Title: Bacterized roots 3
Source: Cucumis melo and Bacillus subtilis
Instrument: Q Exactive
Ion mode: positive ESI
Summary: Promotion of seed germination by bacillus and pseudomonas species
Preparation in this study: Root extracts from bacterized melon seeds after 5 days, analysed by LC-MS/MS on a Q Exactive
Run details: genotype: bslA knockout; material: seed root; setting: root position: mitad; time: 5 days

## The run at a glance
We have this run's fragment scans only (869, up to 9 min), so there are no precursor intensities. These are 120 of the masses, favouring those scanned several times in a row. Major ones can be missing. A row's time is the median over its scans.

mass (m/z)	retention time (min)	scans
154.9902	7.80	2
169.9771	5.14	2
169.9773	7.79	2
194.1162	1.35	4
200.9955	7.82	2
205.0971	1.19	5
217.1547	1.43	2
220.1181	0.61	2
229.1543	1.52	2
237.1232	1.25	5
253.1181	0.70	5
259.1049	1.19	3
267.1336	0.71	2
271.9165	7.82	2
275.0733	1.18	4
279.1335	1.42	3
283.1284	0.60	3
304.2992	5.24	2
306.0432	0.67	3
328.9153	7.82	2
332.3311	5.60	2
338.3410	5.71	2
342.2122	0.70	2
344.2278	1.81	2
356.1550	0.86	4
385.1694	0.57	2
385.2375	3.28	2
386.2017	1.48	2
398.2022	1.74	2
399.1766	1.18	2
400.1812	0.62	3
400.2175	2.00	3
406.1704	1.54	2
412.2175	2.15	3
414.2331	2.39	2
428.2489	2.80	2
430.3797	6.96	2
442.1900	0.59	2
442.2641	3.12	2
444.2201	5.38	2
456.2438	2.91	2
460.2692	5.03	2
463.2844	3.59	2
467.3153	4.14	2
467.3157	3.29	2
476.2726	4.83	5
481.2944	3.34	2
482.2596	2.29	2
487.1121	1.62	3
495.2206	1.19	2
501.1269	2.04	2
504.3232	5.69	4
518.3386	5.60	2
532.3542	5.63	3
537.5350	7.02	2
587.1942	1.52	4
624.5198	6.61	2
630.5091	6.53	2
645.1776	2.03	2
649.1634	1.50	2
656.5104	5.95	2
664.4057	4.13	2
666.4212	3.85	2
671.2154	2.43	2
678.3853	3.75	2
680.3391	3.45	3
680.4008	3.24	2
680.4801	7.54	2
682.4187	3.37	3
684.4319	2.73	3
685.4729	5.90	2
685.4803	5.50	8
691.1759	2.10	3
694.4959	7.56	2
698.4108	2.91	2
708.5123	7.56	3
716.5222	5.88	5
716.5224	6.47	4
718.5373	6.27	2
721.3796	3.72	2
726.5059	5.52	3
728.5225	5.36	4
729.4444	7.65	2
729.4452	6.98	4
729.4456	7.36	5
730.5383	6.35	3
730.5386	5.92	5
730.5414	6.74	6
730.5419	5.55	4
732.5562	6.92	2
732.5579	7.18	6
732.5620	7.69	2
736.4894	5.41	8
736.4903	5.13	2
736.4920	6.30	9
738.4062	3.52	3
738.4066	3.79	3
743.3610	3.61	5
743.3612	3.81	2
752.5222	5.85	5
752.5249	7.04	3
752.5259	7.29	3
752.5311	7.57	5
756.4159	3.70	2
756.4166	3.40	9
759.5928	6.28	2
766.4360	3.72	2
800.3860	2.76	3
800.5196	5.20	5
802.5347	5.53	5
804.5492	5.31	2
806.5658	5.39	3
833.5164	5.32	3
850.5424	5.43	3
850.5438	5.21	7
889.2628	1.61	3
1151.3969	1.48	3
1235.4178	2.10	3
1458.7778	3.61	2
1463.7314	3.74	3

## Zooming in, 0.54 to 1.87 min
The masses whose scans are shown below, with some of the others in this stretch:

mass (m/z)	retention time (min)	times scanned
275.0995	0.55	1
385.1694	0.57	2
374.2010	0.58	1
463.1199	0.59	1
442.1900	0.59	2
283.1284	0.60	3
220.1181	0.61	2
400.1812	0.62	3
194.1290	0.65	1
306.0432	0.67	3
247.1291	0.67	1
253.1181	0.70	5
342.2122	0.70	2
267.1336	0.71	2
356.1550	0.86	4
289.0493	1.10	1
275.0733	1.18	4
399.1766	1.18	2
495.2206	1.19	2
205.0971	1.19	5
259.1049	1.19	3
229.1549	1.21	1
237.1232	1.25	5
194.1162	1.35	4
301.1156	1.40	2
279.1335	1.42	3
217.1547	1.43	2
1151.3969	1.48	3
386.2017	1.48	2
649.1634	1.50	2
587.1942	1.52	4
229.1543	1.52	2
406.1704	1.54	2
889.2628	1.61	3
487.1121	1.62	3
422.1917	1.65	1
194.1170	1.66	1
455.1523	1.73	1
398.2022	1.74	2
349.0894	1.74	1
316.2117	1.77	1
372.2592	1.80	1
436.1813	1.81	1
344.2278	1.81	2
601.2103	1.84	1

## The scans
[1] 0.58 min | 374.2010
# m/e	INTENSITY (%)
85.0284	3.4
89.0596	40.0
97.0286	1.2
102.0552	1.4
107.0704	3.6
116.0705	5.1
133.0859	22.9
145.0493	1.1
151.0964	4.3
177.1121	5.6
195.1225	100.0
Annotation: Tentatively OCCOCCOCCOCCOC1OC(CO)C(O)C(O)C1O or a related isomer (C14H28O10, [M+NH4]+). Class: Organooxygen compounds.
Peak assignments: m/z 89.0596 C4H9O2+; m/z 133.0859 C6H13O3+; m/z 151.0964 C6H15O4+; m/z 177.1121 C8H17O4+ (loss of C6H15NO6); m/z 195.1225 C8H19O5+ (loss of C6H13NO5)

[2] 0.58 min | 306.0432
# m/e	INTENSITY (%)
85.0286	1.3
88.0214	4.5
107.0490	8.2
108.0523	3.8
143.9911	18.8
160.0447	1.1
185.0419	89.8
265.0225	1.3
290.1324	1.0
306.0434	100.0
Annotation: [M+Na]+ of C9H17NO5S2, probably CN(C)C(=S)SC1OC(CO)C(O)C(O)C1O.
Chance of each structure for C9H17NO5S2 [M+Na]+: CN(C)C(=S)SC1OC(CO)C(O)C(O)C1O: 75%; not listed: 25%
Peak assignments: m/z 88.0214 C3H6NS+; m/z 107.0490 C7H7O+; m/z 143.9911 C3H7NNaS2+ (loss of C6H10O5); m/z 306.0434 C9H17NNaO5S2+ (precursor)

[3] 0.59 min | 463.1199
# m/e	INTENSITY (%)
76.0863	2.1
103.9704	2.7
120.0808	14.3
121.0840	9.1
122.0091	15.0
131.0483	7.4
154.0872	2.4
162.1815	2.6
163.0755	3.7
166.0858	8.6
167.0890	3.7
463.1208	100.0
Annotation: Low-mass fragments fit 120.0808 C8H10N+, 76.0863 C2H10N3+.

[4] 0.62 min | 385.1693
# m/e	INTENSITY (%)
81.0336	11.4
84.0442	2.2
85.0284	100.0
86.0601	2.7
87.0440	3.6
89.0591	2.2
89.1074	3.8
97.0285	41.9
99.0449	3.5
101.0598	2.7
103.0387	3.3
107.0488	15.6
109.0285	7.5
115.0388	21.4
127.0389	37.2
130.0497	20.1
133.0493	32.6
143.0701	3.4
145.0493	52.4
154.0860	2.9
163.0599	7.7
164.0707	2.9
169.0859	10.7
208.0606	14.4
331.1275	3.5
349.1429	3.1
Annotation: Ion C15H29O11+, likely [M+H]+ of C15H28O11; structure open.
Peak assignments: m/z 81.0336 C5H5O+; m/z 85.0284 C4H5O2+; m/z 97.0285 C5H5O2+; m/z 107.0488 C7H7O+; m/z 109.0285 C6H5O2+; m/z 115.0388 C5H7O3+; m/z 127.0389 C6H7O3+; m/z 133.0493 C5H9O4+; m/z 145.0493 C6H9O4+; m/z 163.0599 C6H11O5+; m/z 169.0859 C9H13O3+

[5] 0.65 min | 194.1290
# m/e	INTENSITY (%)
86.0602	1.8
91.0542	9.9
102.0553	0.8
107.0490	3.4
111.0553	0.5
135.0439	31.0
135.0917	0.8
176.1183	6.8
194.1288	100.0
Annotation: Ion formula C10H16N3O+; adduct and structure open. This scan alone may not settle the call.

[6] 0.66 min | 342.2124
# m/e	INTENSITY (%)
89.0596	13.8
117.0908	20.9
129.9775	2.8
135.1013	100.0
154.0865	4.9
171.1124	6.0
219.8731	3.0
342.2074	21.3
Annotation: Candidate ion formulas, none certain: C14H32NO8+, score 0.85. If right, neutral C14H28O8, [M+NH4]+. Assuming C14H32NO8+: assigned ions: 154.0865 C8H12NO2+, 135.1013 C6H15O3+, 117.0908 C6H13O2+, 89.0596 C4H9O2+.

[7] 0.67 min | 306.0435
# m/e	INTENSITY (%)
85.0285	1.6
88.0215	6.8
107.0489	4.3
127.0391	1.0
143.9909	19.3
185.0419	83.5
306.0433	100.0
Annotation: [M+Na]+ of C9H17NO5S2, probably CN(C)C(=S)SC1OC(CO)C(O)C(O)C1O.
Chance of each structure for C9H17NO5S2 [M+Na]+: CN(C)C(=S)SC1OC(CO)C(O)C(O)C1O: 75%; not listed: 25%
Peak assignments: m/z 88.0215 C3H6NS+; m/z 107.0489 C7H7O+; m/z 143.9909 C3H7NNaS2+ (loss of C6H10O5); m/z 306.0433 C9H17NNaO5S2+ (precursor)

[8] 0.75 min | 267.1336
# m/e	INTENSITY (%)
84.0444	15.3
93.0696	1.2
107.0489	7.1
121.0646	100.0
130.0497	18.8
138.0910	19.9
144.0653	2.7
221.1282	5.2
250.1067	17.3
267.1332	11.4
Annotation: [M+H]+ of C13H18N2O4, probably gamma-glutamyltyramine, NC(CCC(=O)NCCc1ccc(O)cc1)C(=O)O. Class: Carboxylic acids and derivatives.
Chance of each structure for C13H18N2O4 [M+H]+: gamma-glutamyltyramine, NC(CCC(=O)NCCc1ccc(O)cc1)C(=O)O: 72%; NC(=O)CCC(NCCc1ccc(O)cc1)C(=O)O: 3%; not listed: 25%
Peak assignments: m/z 84.0444 C4H6NO+ (loss of C9H13NO3); m/z 107.0489 C7H7O+ hydroxybenzyl; m/z 121.0646 C8H9O+ from *CCc1ccc(O)cc1; m/z 130.0497 C5H8NO3+ from *C(=O)CCC(N)C(=O)O; m/z 138.0910 C8H12NO+ from *NCCc1ccc(O)cc1; m/z 221.1282 C12H17N2O2+ (loss of CH2O2); m/z 250.1067 C13H16NO4+ (loss of NH3); m/z 267.1332 C13H19N2O4+ (precursor)

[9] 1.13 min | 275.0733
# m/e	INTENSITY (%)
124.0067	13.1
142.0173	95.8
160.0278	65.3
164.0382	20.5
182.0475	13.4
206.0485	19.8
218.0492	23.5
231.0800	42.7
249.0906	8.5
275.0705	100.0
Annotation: Likely calcium adduct ion: CaC15H13N3+.

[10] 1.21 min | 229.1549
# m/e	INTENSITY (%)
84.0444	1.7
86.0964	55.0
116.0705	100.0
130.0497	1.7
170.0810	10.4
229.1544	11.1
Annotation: Tentatively H-Ile-Pro-OH, CCC(C)C(N)C(=O)N1CCCC1C(=O)O or a related isomer (C11H20N2O3, [M+H]+). Class: Carboxylic acids and derivatives.
Chance of each structure for C11H20N2O3 [M+H]+: H-Ile-Pro-OH, CCC(C)C(N)C(=O)N1CCCC1C(=O)O: 18%; Leucylproline, CC(C)CC(N)C(=O)N1CCCC1C(=O)O: 14%; not listed: 68%
Peak assignments: m/z 86.0964 C5H12N+ (loss of C6H9NO3); m/z 116.0705 C5H10NO2+ (loss of C6H11NO); m/z 170.0810 C8H12NO3+ (loss of C3H9N); m/z 229.1544 C11H21N2O3+ (precursor)

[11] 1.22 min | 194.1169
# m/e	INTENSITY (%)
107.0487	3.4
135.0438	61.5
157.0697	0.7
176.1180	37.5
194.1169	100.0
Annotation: Ion formula probably C11H16NO2+.
Peak assignments: m/z 107.0487 C7H7O+ (loss of C4H9NO); m/z 135.0438 C8H7O2+ (loss of C3H9N); m/z 194.1169 C11H16NO2+ (precursor)

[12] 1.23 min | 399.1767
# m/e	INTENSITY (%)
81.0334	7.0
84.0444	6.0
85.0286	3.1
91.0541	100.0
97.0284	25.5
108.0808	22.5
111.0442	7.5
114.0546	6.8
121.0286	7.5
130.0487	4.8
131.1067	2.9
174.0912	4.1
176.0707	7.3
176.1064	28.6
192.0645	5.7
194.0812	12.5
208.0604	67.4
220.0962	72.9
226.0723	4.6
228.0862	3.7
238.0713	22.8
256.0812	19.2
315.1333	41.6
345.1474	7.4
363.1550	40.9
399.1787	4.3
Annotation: Likely metal adduct ion.

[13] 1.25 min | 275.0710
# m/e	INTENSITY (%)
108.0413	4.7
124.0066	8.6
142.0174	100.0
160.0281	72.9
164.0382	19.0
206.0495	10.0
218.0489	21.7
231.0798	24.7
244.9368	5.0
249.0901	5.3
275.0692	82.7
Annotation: Likely calcium adduct ion: CaC12H15N2O3+.

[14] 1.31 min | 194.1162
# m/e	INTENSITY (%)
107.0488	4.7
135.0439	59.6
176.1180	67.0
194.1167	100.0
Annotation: Ion formula probably C11H16NO2+.

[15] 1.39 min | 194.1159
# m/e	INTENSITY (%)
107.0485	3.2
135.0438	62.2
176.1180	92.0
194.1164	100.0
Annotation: Ion formula probably C11H16NO2+.

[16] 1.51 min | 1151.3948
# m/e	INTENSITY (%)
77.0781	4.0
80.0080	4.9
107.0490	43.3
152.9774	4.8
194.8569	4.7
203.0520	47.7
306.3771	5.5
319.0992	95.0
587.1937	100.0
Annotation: Ion formula C48H72NaO30+; adduct and structure open.
Peak assignments: m/z 107.0490 C7H7O+; m/z 203.0520 C6H12NaO6+; m/z 319.0992 C11H20NaO9+

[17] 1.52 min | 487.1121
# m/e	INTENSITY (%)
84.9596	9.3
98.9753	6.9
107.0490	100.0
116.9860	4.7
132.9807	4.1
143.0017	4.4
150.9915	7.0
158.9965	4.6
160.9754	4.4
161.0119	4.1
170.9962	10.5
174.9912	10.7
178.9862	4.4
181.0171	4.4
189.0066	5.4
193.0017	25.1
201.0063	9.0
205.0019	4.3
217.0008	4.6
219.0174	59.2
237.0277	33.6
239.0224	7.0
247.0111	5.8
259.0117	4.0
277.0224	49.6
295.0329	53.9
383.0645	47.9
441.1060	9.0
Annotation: Candidate ion formulas, none certain: C18H23N4O10S+, score 0.26. Low-mass fragments fit 107.0490 C7H7O+.

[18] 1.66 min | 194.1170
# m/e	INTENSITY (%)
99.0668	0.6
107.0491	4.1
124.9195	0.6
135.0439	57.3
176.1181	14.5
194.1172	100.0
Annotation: Ion formula probably C11H16NO2+.
Peak assignments: m/z 107.0491 C7H7O+ (loss of C4H9NO); m/z 135.0439 C8H7O2+ (loss of C3H9N); m/z 194.1172 C11H16NO2+ (precursor)

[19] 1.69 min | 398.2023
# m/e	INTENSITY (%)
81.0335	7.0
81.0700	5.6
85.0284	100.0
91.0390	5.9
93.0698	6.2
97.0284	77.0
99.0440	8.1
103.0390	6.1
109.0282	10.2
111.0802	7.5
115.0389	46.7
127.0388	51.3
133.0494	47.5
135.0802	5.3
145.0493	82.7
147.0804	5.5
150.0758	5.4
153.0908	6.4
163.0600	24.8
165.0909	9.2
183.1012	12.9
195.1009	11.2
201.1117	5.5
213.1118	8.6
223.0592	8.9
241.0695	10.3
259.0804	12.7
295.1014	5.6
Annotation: Tentatively C=C(C)CCOC1OC(COC2OCC(O)C(O)C2O)C(O)C(O)C1O or a related isomer (C16H28O10, [M+NH4]+).
Chance of each structure for C16H28O10 [M+NH4]+: C=C(C)CCOC1OC(COC2OCC(O)C(O)C2O)C(O)C(O)C1O: 8%; C=C(C)CCOC1OC(COC2OC(CO)C(O)C2O)C(O)C(O)C1O: 5%; CCC=CCOC1OC(COC2OCC(O)C(O)C2O)C(O)C(O)C1O: 5%; not listed: 82%
Peak assignments: m/z 81.0335 C5H5O+; m/z 81.0700 C6H9+; m/z 85.0284 C4H5O2+; m/z 91.0390 C3H7O3+; m/z 93.0698 C7H9+; m/z 97.0284 C5H5O2+; m/z 99.0440 C5H7O2+; m/z 103.0390 C4H7O3+; m/z 109.0282 C6H5O2+; m/z 111.0802 C7H11O+; m/z 115.0389 C5H7O3+; m/z 127.0388 C6H7O3+; m/z 133.0494 C5H9O4+; m/z 135.0802 C9H11O+; m/z 145.0493 C6H9O4+; m/z 147.0804 C10H11O+; m/z 150.0758 C5H12NO4+; m/z 153.0908 C9H13O2+; m/z 163.0600 C6H11O5+; m/z 165.0909 C10H13O2+; m/z 183.1012 C10H15O3+; m/z 195.1009 C11H15O3+; m/z 201.1117 C10H17O4+ (loss of C6H15NO6); m/z 213.1118 C11H17O4+; m/z 295.1014 C11H19O9+ (loss of C5H13NO)

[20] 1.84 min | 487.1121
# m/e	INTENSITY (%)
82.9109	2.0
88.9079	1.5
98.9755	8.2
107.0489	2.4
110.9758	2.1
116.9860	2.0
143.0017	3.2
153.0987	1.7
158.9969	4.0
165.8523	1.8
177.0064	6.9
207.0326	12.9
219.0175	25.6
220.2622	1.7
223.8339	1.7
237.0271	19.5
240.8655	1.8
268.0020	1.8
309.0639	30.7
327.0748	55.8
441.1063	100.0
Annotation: Likely metal adduct ion.

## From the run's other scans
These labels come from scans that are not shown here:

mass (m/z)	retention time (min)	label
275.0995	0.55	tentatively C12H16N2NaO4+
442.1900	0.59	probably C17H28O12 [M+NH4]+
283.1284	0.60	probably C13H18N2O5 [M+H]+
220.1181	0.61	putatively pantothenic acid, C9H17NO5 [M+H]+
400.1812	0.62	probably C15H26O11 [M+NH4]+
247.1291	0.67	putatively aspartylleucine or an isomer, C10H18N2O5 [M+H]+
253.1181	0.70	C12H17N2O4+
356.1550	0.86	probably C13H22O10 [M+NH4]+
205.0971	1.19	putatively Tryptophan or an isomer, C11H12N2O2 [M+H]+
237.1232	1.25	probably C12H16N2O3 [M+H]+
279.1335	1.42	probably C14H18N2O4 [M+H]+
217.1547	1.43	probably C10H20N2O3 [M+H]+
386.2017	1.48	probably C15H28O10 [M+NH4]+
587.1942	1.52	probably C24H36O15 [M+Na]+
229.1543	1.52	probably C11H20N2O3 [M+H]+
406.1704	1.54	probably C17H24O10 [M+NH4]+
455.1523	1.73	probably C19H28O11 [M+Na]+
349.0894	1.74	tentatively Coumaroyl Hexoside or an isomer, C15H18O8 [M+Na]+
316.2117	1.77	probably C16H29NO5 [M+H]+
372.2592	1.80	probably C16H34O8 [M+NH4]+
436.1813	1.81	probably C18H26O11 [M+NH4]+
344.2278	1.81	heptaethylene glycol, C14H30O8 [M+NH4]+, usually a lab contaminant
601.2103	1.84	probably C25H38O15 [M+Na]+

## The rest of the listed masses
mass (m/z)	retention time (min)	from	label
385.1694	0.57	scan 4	probably C15H28O11 [M+H]+
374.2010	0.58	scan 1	tentatively OCCOCCOCCOCCOC1OC(CO)C(O)C(O)C1O or an isomer, C14H28O10 [M+NH4]+, usually a lab contaminant
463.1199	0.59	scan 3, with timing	probably [M+K]+ of the molecule that gives 442.1900 (C17H28O12)
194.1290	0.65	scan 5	probably C10H16N3O+
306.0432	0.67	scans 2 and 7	likely CN(C)C(=S)SC1OC(CO)C(O)C(O)C1O, C9H17NO5S2 [M+Na]+
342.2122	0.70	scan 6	unassigned
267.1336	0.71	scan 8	likely gamma-glutamyltyramine, C13H18N2O4 [M+H]+
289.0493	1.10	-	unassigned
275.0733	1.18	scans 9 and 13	probably a calcium adduct ion
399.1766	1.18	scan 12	probably a metal adduct ion
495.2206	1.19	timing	probably [2M+Na]+ of the molecule that gives 237.1232 (C12H16N2O3)
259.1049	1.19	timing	probably [M+Na]+ of the molecule that gives 237.1232 (C12H16N2O3)
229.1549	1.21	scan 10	tentatively H-Ile-Pro-OH or an isomer, C11H20N2O3 [M+H]+
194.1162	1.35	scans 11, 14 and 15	tentatively C11H16NO2+
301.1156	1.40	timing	probably [M+Na]+ of the molecule that gives 279.1335 (C14H18N2O4)
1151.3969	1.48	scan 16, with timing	probably [2M+Na]+ of the molecule that gives 587.1942 (C24H36O15)
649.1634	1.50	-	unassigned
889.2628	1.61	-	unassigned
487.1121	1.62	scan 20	probably a metal adduct ion
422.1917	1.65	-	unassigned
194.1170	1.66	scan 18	tentatively C11H16NO2+
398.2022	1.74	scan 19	tentatively C=C(C)CCOC1OC(COC2OCC(O)C(O)C2O)C(O)C(O)C1O or an isomer, C16H28O10 [M+NH4]+

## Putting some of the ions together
- At 0.59 min, 2 masses probably come from one molecule, C17H28O12: 442.1900 [M+NH4]+ and 463.1199 [M+K]+.
- At 1.25 min, 3 masses probably come from one molecule, C12H16N2O3: 237.1232 [M+H]+, 259.1049 [M+Na]+ and 495.2206 [2M+Na]+.
- At 1.42 min, 2 masses probably come from one molecule, C14H18N2O4: 279.1335 [M+H]+ and 301.1156 [M+Na]+.
- At 1.52 min, 2 masses probably come from one molecule, C24H36O15: 587.1942 [M+Na]+ and 1151.3969 [2M+Na]+.